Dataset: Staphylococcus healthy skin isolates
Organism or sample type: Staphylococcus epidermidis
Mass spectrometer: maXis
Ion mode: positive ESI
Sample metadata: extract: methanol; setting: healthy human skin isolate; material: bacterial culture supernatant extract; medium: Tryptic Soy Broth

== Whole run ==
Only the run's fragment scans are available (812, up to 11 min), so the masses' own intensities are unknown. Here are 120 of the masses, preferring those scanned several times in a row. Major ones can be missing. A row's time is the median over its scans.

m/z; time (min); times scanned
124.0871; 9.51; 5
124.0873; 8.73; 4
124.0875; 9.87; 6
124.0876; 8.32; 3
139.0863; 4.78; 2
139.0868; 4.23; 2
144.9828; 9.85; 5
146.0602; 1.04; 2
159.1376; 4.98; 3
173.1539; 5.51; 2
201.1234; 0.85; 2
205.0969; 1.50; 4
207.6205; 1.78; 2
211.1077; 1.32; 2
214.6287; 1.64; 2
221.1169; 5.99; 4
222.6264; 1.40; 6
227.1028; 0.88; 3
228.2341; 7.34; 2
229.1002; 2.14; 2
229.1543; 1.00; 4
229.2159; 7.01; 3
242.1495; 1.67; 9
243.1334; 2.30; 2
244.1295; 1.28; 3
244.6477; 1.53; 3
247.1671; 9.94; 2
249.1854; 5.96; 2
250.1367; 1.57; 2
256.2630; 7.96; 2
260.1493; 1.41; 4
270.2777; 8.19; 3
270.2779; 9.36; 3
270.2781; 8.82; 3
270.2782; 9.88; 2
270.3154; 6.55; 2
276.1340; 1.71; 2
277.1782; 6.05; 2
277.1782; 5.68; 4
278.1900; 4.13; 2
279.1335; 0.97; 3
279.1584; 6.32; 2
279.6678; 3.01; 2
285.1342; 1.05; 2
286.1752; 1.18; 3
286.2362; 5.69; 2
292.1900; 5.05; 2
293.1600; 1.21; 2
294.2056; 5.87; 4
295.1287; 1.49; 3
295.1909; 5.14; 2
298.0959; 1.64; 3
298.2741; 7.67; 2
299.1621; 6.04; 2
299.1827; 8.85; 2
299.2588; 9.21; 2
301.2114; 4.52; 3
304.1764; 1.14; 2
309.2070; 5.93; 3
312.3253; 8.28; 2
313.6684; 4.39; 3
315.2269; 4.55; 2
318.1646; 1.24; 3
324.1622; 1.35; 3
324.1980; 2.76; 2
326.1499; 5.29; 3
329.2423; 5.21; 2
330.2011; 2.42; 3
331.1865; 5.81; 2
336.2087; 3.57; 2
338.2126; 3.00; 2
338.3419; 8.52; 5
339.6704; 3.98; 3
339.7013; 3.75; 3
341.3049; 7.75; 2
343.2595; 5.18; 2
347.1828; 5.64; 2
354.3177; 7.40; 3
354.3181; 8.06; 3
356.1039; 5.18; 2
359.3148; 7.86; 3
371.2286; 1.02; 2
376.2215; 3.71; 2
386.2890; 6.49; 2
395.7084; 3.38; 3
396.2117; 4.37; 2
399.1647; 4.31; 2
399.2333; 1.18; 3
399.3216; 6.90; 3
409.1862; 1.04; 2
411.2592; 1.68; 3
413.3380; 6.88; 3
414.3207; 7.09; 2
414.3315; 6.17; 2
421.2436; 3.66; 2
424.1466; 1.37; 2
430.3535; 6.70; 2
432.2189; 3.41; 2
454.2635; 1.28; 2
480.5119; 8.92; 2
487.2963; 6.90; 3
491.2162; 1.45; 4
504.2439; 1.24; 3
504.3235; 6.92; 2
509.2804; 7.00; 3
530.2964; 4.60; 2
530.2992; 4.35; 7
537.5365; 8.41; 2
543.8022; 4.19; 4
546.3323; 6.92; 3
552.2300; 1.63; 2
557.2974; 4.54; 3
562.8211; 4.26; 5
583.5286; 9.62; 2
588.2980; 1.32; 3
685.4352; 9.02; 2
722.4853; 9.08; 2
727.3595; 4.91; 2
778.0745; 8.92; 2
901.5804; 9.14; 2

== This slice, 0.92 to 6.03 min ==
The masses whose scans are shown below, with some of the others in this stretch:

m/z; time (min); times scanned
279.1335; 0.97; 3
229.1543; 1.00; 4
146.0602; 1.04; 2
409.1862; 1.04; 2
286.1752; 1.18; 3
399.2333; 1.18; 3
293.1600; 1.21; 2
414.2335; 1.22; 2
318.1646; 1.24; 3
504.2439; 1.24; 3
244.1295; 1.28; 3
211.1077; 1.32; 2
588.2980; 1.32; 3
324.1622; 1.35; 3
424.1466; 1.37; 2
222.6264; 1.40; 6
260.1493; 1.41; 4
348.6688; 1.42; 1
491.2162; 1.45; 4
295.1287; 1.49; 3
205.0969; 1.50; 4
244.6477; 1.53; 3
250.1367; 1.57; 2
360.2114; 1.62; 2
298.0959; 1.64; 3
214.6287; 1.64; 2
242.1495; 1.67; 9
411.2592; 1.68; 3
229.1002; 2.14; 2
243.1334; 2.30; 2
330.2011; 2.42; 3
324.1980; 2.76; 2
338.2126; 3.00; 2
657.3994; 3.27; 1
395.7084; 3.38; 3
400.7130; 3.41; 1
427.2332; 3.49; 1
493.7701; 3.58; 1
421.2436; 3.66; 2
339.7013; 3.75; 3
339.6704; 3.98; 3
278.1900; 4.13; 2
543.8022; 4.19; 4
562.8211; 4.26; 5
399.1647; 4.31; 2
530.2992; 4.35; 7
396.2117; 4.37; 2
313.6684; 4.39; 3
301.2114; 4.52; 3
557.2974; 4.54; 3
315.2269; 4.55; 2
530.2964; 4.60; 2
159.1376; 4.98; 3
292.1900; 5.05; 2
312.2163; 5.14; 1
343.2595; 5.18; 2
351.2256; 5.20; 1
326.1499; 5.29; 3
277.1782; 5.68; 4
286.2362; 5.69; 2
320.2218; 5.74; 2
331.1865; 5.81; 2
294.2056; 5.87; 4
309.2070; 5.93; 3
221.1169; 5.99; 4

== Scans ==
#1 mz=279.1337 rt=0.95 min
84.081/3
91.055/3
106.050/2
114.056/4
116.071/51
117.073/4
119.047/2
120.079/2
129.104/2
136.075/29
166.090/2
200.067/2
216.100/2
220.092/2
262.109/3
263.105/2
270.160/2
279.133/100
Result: [M+H]+ of C14H18N2O4. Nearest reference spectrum tyrosyl-proline, NC(Cc1ccc(O)cc1)C(=O)N1CCCC1C(=O)O; the fit is partial, so an isomer is as likely.
Fragment ions: m/z 279.133 C14H19N2O4+ (precursor); m/z 263.105 C13H15N2O4+ (loss of CH4); m/z 262.109 C14H16NO4+ (loss of NH3); m/z 136.075 C8H10NO+ (loss of C6H9NO3); m/z 120.079 C8H10N+ (loss of C6H9NO4); m/z 119.047 C8H7O+ (loss of C6H12N2O3); m/z 116.071 C5H10NO2+ (loss of C9H9NO2); m/z 114.056 C5H8NO2+ (loss of C9H11NO2); m/z 91.055 C7H7+ (loss of C7H12N2O4); m/z 84.081 C5H10N+ (loss of C9H9NO4)

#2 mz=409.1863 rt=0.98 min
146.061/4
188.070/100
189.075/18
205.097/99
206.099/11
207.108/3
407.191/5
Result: Ion formula C22H25N4O4+; adduct and structure open. Likely class: Indoles and derivatives.
Fragment ions: m/z 205.097 C11H13N2O2+; m/z 188.070 C11H10NO2+; m/z 146.061 C9H8NO+

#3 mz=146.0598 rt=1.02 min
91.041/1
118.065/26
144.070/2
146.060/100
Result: Ion formula C9H8NO+; adduct and structure open.
Fragment ions: m/z 146.060 C9H8NO+ (precursor); m/z 118.065 C8H8N+ (loss of CO)

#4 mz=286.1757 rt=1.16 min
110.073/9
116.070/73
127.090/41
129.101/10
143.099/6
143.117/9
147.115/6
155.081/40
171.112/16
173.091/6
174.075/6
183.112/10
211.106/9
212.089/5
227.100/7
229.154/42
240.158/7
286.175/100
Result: Ion C13H24N3O4+, likely [M+H]+ of C13H23N3O4; structure open.
Possible structures for C13H23N3O4 [M+H]+ (probability): 0.15 Gly-Leu-Pro, CC(C)CC(NC(=O)CN)C(=O)N1CCCC1C(=O)O; 0.05 Gly-Ile-Pro, CCC(C)C(NC(=O)CN)C(=O)N1CCCC1C(=O)O; 0.80 something else
Fragment ions: m/z 286.175 C13H24N3O4+ (precursor); m/z 229.154 C11H21N2O3+ (loss of C2H3NO); m/z 227.100 C10H15N2O4+ (loss of C3H9N); m/z 211.106 C10H15N2O3+ (loss of C3H9NO); m/z 183.112 C9H15N2O2+ (loss of C4H9NO2); m/z 174.075 C7H12NO4+ (loss of C6H12N2); m/z 173.091 C7H13N2O3+ (loss of C6H11NO); m/z 171.112 C8H15N2O2+ (loss of C5H9NO2); m/z 155.081 C7H11N2O2+ (loss of C6H13NO2); m/z 147.115 C11H15+ (loss of C2H9N3O4); m/z 143.117 C7H15N2O+ (loss of C6H9NO3); m/z 129.101 C6H13N2O+ (loss of C7H11NO3); m/z 116.070 C5H10NO2+ (loss of C8H14N2O2)

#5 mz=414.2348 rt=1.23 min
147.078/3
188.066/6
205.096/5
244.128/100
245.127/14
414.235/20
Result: Ion C18H32N5O6+, likely [M+H]+ of C18H31N5O6; structure open.
Possible structures for C18H31N5O6 [M+H]+ (probability): 0.06 CC(N)C(=O)NC(C(=O)N1CCCC1C(=O)NC(CCC(N)=O)C(=O)O)C(C)C (in silico); 0.06 CCC(C)C(NC(=O)CN)C(=O)N1CCCC1C(=O)NC(CCC(N)=O)C(=O)O (in silico); 0.04 CC(C)CC(NC(=O)CN)C(=O)N1CCCC1C(=O)NC(CCC(N)=O)C(=O)O (in silico); 0.84 something else
Fragment ions: m/z 414.235 C18H32N5O6+ (precursor); m/z 244.128 C10H18N3O4+ (loss of C8H14N2O2); m/z 205.096 C11H13N2O2+; m/z 188.066 C6H10N3O4+

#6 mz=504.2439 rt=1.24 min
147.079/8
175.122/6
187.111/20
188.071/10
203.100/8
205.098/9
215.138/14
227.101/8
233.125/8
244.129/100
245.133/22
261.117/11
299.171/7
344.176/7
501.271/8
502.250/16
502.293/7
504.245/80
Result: Ion C24H34N5O7+, likely [M+H]+ of C24H33N5O7; structure open.
Possible structures for C24H33N5O7 [M+H]+ (probability): 0.16 NC(=O)CCC(NC(=O)C1CCCN1C(=O)C(Cc1ccc(O)cc1)NC(=O)C1CCCN1)C(=O)O (in silico); 0.03 NC(=O)CCC(NC(=O)C1CCCN1C(=O)C1CCCN1C(=O)C(N)Cc1ccc(O)cc1)C(=O)O (in silico); 0.81 something else
Fragment ions: m/z 504.245 C24H34N5O7+ (precursor); m/z 344.176 C22H22N3O+; m/z 299.171 C13H23N4O4+; m/z 261.117 C9H17N4O5+; m/z 244.129 C10H18N3O4+; m/z 233.125 C8H17N4O4+; m/z 227.101 C10H15N2O4+; m/z 215.138 C10H19N2O3+; m/z 205.098 C11H13N2O2+; m/z 188.071 C11H10NO2+; m/z 187.111 C13H15O+; m/z 175.122 C11H15N2+

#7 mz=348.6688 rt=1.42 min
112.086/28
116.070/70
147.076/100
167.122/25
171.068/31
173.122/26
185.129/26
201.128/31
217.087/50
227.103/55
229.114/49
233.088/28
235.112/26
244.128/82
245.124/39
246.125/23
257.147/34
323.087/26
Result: Small ions: 116.070 C5H10NO2+.

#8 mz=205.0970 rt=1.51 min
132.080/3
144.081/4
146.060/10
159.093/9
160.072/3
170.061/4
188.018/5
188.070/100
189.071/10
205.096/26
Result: Level 2: Tryptophan | C11H12N2O2 | [M+H]+ | NC(Cc1c[nH]c2ccccc12)C(=O)O The spectrum does not separate it from O=C(O)CNCc1c[nH]c2ccccc12.
Fragment ions: m/z 205.096 C11H13N2O2+ (precursor); m/z 188.070 C11H10NO2+ (loss of NH3); m/z 170.061 C11H8NO+ (loss of H2O + NH3); m/z 146.060 C9H8NO+ (loss of C2H5NO); m/z 144.081 C10H10N+ (loss of CH3NO2); m/z 132.080 C9H10N+ (loss of C2H3NO2)

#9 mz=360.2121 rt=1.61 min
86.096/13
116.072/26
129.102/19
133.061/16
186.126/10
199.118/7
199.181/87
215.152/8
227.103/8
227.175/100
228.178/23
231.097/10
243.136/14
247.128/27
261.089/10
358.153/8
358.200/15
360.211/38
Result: Ion C16H30N3O6+, likely [M+H]+ of C16H29N3O6; structure open.
Possible structures for C16H29N3O6 [M+H]+ (probability): 0.11 Leu-Leu-Asp, CC(C)CC(N)C(=O)NC(CC(C)C)C(=O)NC(CC(=O)O)C(=O)O; 0.10 Ile-Ile-Asp, CCC(C)C(N)C(=O)NC(C(=O)NC(CC(=O)O)C(=O)O)C(C)CC; 0.10 Leu-Ile-Asp, CCC(C)C(NC(=O)C(N)CC(C)C)C(=O)NC(CC(=O)O)C(=O)O; 0.10 Ile-Leu-Asp, CCC(C)C(N)C(=O)NC(CC(C)C)C(=O)NC(CC(=O)O)C(=O)O; 0.59 something else
Fragment ions: m/z 360.211 C16H30N3O6+ (precursor); m/z 247.128 C10H19N2O5+ (loss of C6H11NO); m/z 231.097 C9H15N2O5+ (loss of C7H15NO); m/z 227.175 C12H23N2O2+ (loss of C4H7NO4); m/z 227.103 C10H15N2O4+ (loss of C6H15NO2); m/z 215.152 C14H19N2+; m/z 199.181 C11H23N2O+ (loss of C5H7NO5); m/z 186.126 C13H16N+; m/z 133.061 C4H9N2O3+; m/z 129.102 C6H13N2O+; m/z 116.072 C5H10NO2+; m/z 86.096 C5H12N+

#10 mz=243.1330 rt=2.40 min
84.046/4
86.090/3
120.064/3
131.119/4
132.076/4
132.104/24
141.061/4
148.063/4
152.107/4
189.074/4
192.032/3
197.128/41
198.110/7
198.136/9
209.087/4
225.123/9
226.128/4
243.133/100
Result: Ion C11H19N2O4+, likely [M+H]+ of C11H18N2O4; structure open.
Possible structures for C11H18N2O4 [M+H]+ (probability): 0.44 Pyroglutamylleucine, CC(C)CC(NC(=O)C1CCC(=O)N1)C(=O)O; 0.14 PyroglutamylIsoleucine, CCC(C)C(NC(=O)C1CCC(=O)N1)C(=O)O; 0.03 2-[(5-oxopyrrolidine-2-carbonyl)amino]hexanoic acid, CCCCC(NC(=O)C1CCC(=O)N1)C(=O)O; 0.39 something else
Fragment ions: m/z 243.133 C11H19N2O4+ (precursor); m/z 225.123 C11H17N2O3+ (loss of H2O); m/z 198.110 C10H16NO3+ (loss of CH3NO); m/z 197.128 C10H17N2O2+ (loss of CH2O2); m/z 152.107 C9H14NO+ (loss of C2H5NO3); m/z 131.119 C6H15N2O+ (loss of C5H4O3); m/z 120.064 C4H10NO3+ (loss of C7H9NO); m/z 84.046 C4H6NO+ (loss of C7H13NO3)

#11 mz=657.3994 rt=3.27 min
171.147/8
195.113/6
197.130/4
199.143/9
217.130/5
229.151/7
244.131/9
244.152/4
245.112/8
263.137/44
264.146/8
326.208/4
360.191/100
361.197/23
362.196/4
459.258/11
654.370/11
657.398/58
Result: Tentatively CC(C)C(N)C(=O)NC(C(=O)NC(C(=O)N1CCCC1C(=O)N1CCCC1C(=O)NC(Cc1ccccc1)C(=O)O)C(C)C)C(C)C or a related isomer (C34H52N6O7, [M+H]+).
Fragment ions: m/z 657.398 C34H53N6O7+ (precursor); m/z 244.152 C12H22NO4+; m/z 217.130 C8H17N4O3+; m/z 199.143 C10H19N2O2+; m/z 195.113 C10H15N2O2+

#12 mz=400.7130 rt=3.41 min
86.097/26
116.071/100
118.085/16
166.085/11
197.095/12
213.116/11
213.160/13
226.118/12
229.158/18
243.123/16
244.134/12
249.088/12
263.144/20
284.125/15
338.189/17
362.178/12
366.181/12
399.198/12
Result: Small ions: 118.085 C5H12NO2+, 116.071 C5H10NO2+, 86.097 C5H12N+. Commonly read as 86.097 (leucine or isoleucine immonium), though other structures fit.

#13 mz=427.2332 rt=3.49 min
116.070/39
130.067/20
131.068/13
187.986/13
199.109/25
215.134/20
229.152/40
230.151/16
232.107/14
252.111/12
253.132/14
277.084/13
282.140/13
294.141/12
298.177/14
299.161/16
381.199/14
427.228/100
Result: Small ions: 116.070 C5H10NO2+.

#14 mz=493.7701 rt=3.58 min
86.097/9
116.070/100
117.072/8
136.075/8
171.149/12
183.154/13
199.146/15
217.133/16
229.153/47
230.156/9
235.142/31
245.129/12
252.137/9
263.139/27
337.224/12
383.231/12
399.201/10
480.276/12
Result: Small ions: 116.070 C5H10NO2+, 86.097 C5H12N+.

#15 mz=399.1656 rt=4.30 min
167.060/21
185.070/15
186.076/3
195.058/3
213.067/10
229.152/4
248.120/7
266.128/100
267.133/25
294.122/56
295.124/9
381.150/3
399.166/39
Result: Ion C20H23N4O5+, likely [M+H]+ of C20H22N4O5; structure open.
Possible structures for C20H22N4O5 [M+H]+ (probability): 0.21 CC(C)C(NC(=O)c1cc2c(cn1)[nH]c1ccccc12)C(=O)NC(CO)C(=O)O (in silico); 0.79 something else
Fragment ions: m/z 399.166 C20H23N4O5+ (precursor); m/z 294.122 C17H16N3O2+ (loss of C3H7NO3); m/z 266.128 C16H16N3O+ (loss of C4H7NO4); m/z 248.120 C16H14N3+ (loss of C4H9NO5); m/z 185.070 C11H9N2O+; m/z 167.060 C11H7N2+

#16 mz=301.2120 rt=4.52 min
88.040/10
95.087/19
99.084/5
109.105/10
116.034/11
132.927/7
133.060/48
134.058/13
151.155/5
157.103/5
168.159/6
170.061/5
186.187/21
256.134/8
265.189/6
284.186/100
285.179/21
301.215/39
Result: Ion C15H29N2O4+, likely [M+H]+ of C15H28N2O4; structure open.
Fragment ions: m/z 301.215 C15H29N2O4+ (precursor); m/z 285.179 C14H25N2O4+ (loss of CH4); m/z 284.186 C15H26NO4+ (loss of NH3); m/z 265.189 C15H25N2O2+ (loss of 2 H2O); m/z 186.187 C11H24NO+ (loss of C4H5NO3); m/z 157.103 C12H13+; m/z 133.060 C4H9N2O3+ (loss of C11H20O); m/z 116.034 C4H6NO3+ (loss of C11H23NO); m/z 95.087 C7H11+; m/z 88.040 C3H6NO2+

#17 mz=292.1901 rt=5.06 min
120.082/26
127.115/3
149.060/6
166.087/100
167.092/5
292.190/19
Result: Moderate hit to Phe-C8:0, CCCCCCCC(=O)NC(Cc1ccccc1)C(=O)O; C17H25NO3 as [M+H]+. The formula is firmer than the structure.
Fragment ions: m/z 292.190 C17H26NO3+ (precursor); m/z 166.087 C9H12NO2+ (loss of C8H14O); m/z 149.060 C9H9O2+ (loss of C8H17NO); m/z 120.082 C8H10N+ (loss of C9H16O3)

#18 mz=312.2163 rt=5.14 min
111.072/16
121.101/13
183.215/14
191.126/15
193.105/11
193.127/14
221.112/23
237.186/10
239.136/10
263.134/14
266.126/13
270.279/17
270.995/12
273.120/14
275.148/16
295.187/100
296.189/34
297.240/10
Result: Ion formula probably C17H30NO4+. This scan alone may not settle the call. Much of the strong signal is not assigned to this ion.

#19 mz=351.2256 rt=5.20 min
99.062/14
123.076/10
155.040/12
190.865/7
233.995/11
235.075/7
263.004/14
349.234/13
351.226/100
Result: Ion formula probably C17H32N2NaO4+. Another ion of the same compound would help confirm this.

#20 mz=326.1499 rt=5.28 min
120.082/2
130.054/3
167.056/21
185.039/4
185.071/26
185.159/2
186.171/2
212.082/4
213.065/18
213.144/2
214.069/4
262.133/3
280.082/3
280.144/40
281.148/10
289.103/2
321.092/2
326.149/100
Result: Ion C18H20N3O3+, likely [M+H]+ of C18H19N3O3; structure open.
Possible structures for C18H19N3O3 [M+H]+ (probability): 0.51 CC(C)CC(NC(=O)c1cc2c(cn1)[nH]c1ccccc12)C(=O)O; 0.07 CCC(C)C(NC(=O)c1cc2c(cn1)[nH]c1ccccc12)C(=O)O; 0.42 something else
Fragment ions: m/z 326.149 C18H20N3O3+ (precursor); m/z 280.144 C17H18N3O+ (loss of CH2O2); m/z 262.133 C17H16N3+ (loss of CH2O2 + H2O); m/z 213.065 C12H9N2O2+ (loss of C6H11NO); m/z 212.082 C12H10N3O+ (loss of C6H10O2); m/z 185.071 C11H9N2O+ (loss of C7H11NO2); m/z 120.082 C8H10N+

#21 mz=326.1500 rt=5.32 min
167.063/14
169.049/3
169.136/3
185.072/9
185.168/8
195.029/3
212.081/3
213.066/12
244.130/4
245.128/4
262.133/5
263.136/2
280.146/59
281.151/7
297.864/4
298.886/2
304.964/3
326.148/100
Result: Ion C18H20N3O3+, likely [M+H]+ of C18H19N3O3; structure open.
Possible structures for C18H19N3O3 [M+H]+ (probability): 0.13 CCC(C)C(NC(=O)c1cc2c(cn1)[nH]c1ccccc12)C(=O)O; 0.06 CCC(C)C(NC(=O)c1nccc2c1[nH]c1ccccc12)C(=O)O (in silico); 0.81 something else
Fragment ions: m/z 326.148 C18H20N3O3+ (precursor); m/z 280.146 C17H18N3O+ (loss of CH2O2); m/z 262.133 C17H16N3+ (loss of CH2O2 + H2O); m/z 245.128 C14H17N2O2+ (loss of C4H3NO); m/z 244.130 C15H18NO2+ (loss of C3H2N2O); m/z 213.066 C12H9N2O2+ (loss of C6H11NO); m/z 212.081 C12H10N3O+ (loss of C6H10O2); m/z 185.072 C11H9N2O+ (loss of C7H11NO2)

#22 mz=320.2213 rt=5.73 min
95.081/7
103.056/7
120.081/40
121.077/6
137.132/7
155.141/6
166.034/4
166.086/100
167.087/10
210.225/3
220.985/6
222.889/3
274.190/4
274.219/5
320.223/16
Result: C19H29NO3, [M+H]+: Phe-C10:0 or an isomer (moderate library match). CCCCCCCCCC(=O)NC(Cc1ccccc1)C(=O)O.
Fragment ions: m/z 320.223 C19H30NO3+ (precursor); m/z 274.219 C18H28NO+ (loss of CH2O2); m/z 166.086 C9H12NO2+ (loss of C10H18O); m/z 155.141 C10H19O+ (loss of C9H11NO2); m/z 137.132 C10H17+ (loss of C9H13NO3); m/z 120.081 C8H10N+; m/z 103.056 C8H7+

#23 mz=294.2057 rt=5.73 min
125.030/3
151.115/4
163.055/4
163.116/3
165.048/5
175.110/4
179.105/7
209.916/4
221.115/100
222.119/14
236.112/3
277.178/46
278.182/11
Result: Ion formula C17H28NO3+; adduct and structure open.
Fragment ions: m/z 277.178 C17H25O3+ (loss of NH3); m/z 221.115 C13H17O3+ (loss of C4H11N); m/z 179.105 C11H15O2+ (loss of C6H13NO); m/z 175.110 C12H15O+ (loss of C5H13NO2)

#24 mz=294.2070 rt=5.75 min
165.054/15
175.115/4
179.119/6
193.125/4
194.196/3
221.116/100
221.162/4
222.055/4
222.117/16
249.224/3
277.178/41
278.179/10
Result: Ion formula C17H28NO3+; adduct and structure open. This scan alone may not settle the call.
Fragment ions: m/z 277.178 C17H25O3+ (loss of NH3); m/z 221.116 C13H17O3+ (loss of C4H11N); m/z 165.054 C9H9O3+ (loss of C8H19N)

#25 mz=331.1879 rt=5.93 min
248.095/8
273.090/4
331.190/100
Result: Ion formula probably C18H28NaO4+. Another ion of the same compound would help confirm this.

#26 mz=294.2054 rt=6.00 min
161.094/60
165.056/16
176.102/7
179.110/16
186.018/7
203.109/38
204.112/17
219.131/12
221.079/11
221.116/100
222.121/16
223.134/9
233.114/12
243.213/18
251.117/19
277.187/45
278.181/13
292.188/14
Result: Ion formula C17H28NO3+; adduct and structure open. Much of the strong signal is not assigned to this ion.

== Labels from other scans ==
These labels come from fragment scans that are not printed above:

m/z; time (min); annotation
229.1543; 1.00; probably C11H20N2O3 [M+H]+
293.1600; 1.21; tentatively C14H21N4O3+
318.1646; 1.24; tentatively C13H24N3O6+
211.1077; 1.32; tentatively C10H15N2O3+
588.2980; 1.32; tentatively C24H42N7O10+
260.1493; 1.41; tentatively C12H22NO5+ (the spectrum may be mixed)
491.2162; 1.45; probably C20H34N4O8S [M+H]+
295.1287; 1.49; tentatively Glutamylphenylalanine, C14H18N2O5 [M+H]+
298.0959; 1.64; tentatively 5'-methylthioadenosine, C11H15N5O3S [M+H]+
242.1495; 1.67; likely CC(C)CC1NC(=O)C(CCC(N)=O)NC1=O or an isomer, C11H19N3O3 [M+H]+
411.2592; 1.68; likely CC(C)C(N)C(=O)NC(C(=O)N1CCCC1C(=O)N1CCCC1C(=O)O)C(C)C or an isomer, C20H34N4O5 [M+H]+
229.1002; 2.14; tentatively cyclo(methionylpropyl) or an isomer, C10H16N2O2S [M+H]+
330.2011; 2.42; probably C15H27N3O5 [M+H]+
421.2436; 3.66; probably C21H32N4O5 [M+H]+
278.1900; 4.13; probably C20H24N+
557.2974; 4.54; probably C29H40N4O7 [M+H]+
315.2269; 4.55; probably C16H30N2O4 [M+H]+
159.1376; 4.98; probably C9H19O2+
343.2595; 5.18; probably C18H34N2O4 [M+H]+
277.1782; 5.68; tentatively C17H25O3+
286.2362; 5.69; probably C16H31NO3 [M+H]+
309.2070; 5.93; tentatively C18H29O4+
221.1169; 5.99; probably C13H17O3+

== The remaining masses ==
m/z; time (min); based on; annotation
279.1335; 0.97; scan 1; tentatively tyrosyl-proline or an isomer, C14H18N2O4 [M+H]+
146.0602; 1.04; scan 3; C9H8NO+
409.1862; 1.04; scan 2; C22H25N4O4+
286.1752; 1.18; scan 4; probably C13H23N3O4 [M+H]+
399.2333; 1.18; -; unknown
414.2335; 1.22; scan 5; probably C18H31N5O6 [M+H]+
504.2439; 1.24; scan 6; probably C24H33N5O7 [M+H]+
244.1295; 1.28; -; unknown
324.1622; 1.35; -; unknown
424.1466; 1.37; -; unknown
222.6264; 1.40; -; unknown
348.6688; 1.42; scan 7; unknown
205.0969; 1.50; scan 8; putatively Tryptophan or an isomer, C11H12N2O2 [M+H]+
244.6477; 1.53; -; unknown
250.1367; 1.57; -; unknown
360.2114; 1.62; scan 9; probably C16H29N3O6 [M+H]+
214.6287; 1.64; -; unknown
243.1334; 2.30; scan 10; probably C11H18N2O4 [M+H]+
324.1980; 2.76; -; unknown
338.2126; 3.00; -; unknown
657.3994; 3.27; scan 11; tentatively CC(C)C(N)C(=O)NC(C(=O)NC(C(=O)N1CCCC1C(=O)N1CCCC1C(=O)NC(Cc1ccccc1)C(=O)O)C(C)C)C(C)C or an isomer, C34H52N6O7 [M+H]+
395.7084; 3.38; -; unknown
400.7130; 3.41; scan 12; unknown
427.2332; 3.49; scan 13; unknown
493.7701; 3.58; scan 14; unknown
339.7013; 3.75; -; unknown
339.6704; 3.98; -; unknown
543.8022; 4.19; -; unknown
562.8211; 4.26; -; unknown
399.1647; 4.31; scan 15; probably C20H22N4O5 [M+H]+
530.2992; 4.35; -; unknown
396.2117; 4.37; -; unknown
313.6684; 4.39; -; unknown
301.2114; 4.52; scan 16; probably C15H28N2O4 [M+H]+
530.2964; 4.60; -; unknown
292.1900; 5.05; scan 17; tentatively Phe-C8:0 or an isomer, C17H25NO3 [M+H]+
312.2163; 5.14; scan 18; tentatively C17H30NO4+ (the spectrum may be mixed)
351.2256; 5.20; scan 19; tentatively C17H32N2NaO4+
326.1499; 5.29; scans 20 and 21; probably C18H19N3O3 [M+H]+
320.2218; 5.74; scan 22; tentatively Phe-C10:0 or an isomer, C19H29NO3 [M+H]+
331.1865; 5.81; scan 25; tentatively C18H28NaO4+
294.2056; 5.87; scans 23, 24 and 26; C17H28NO3+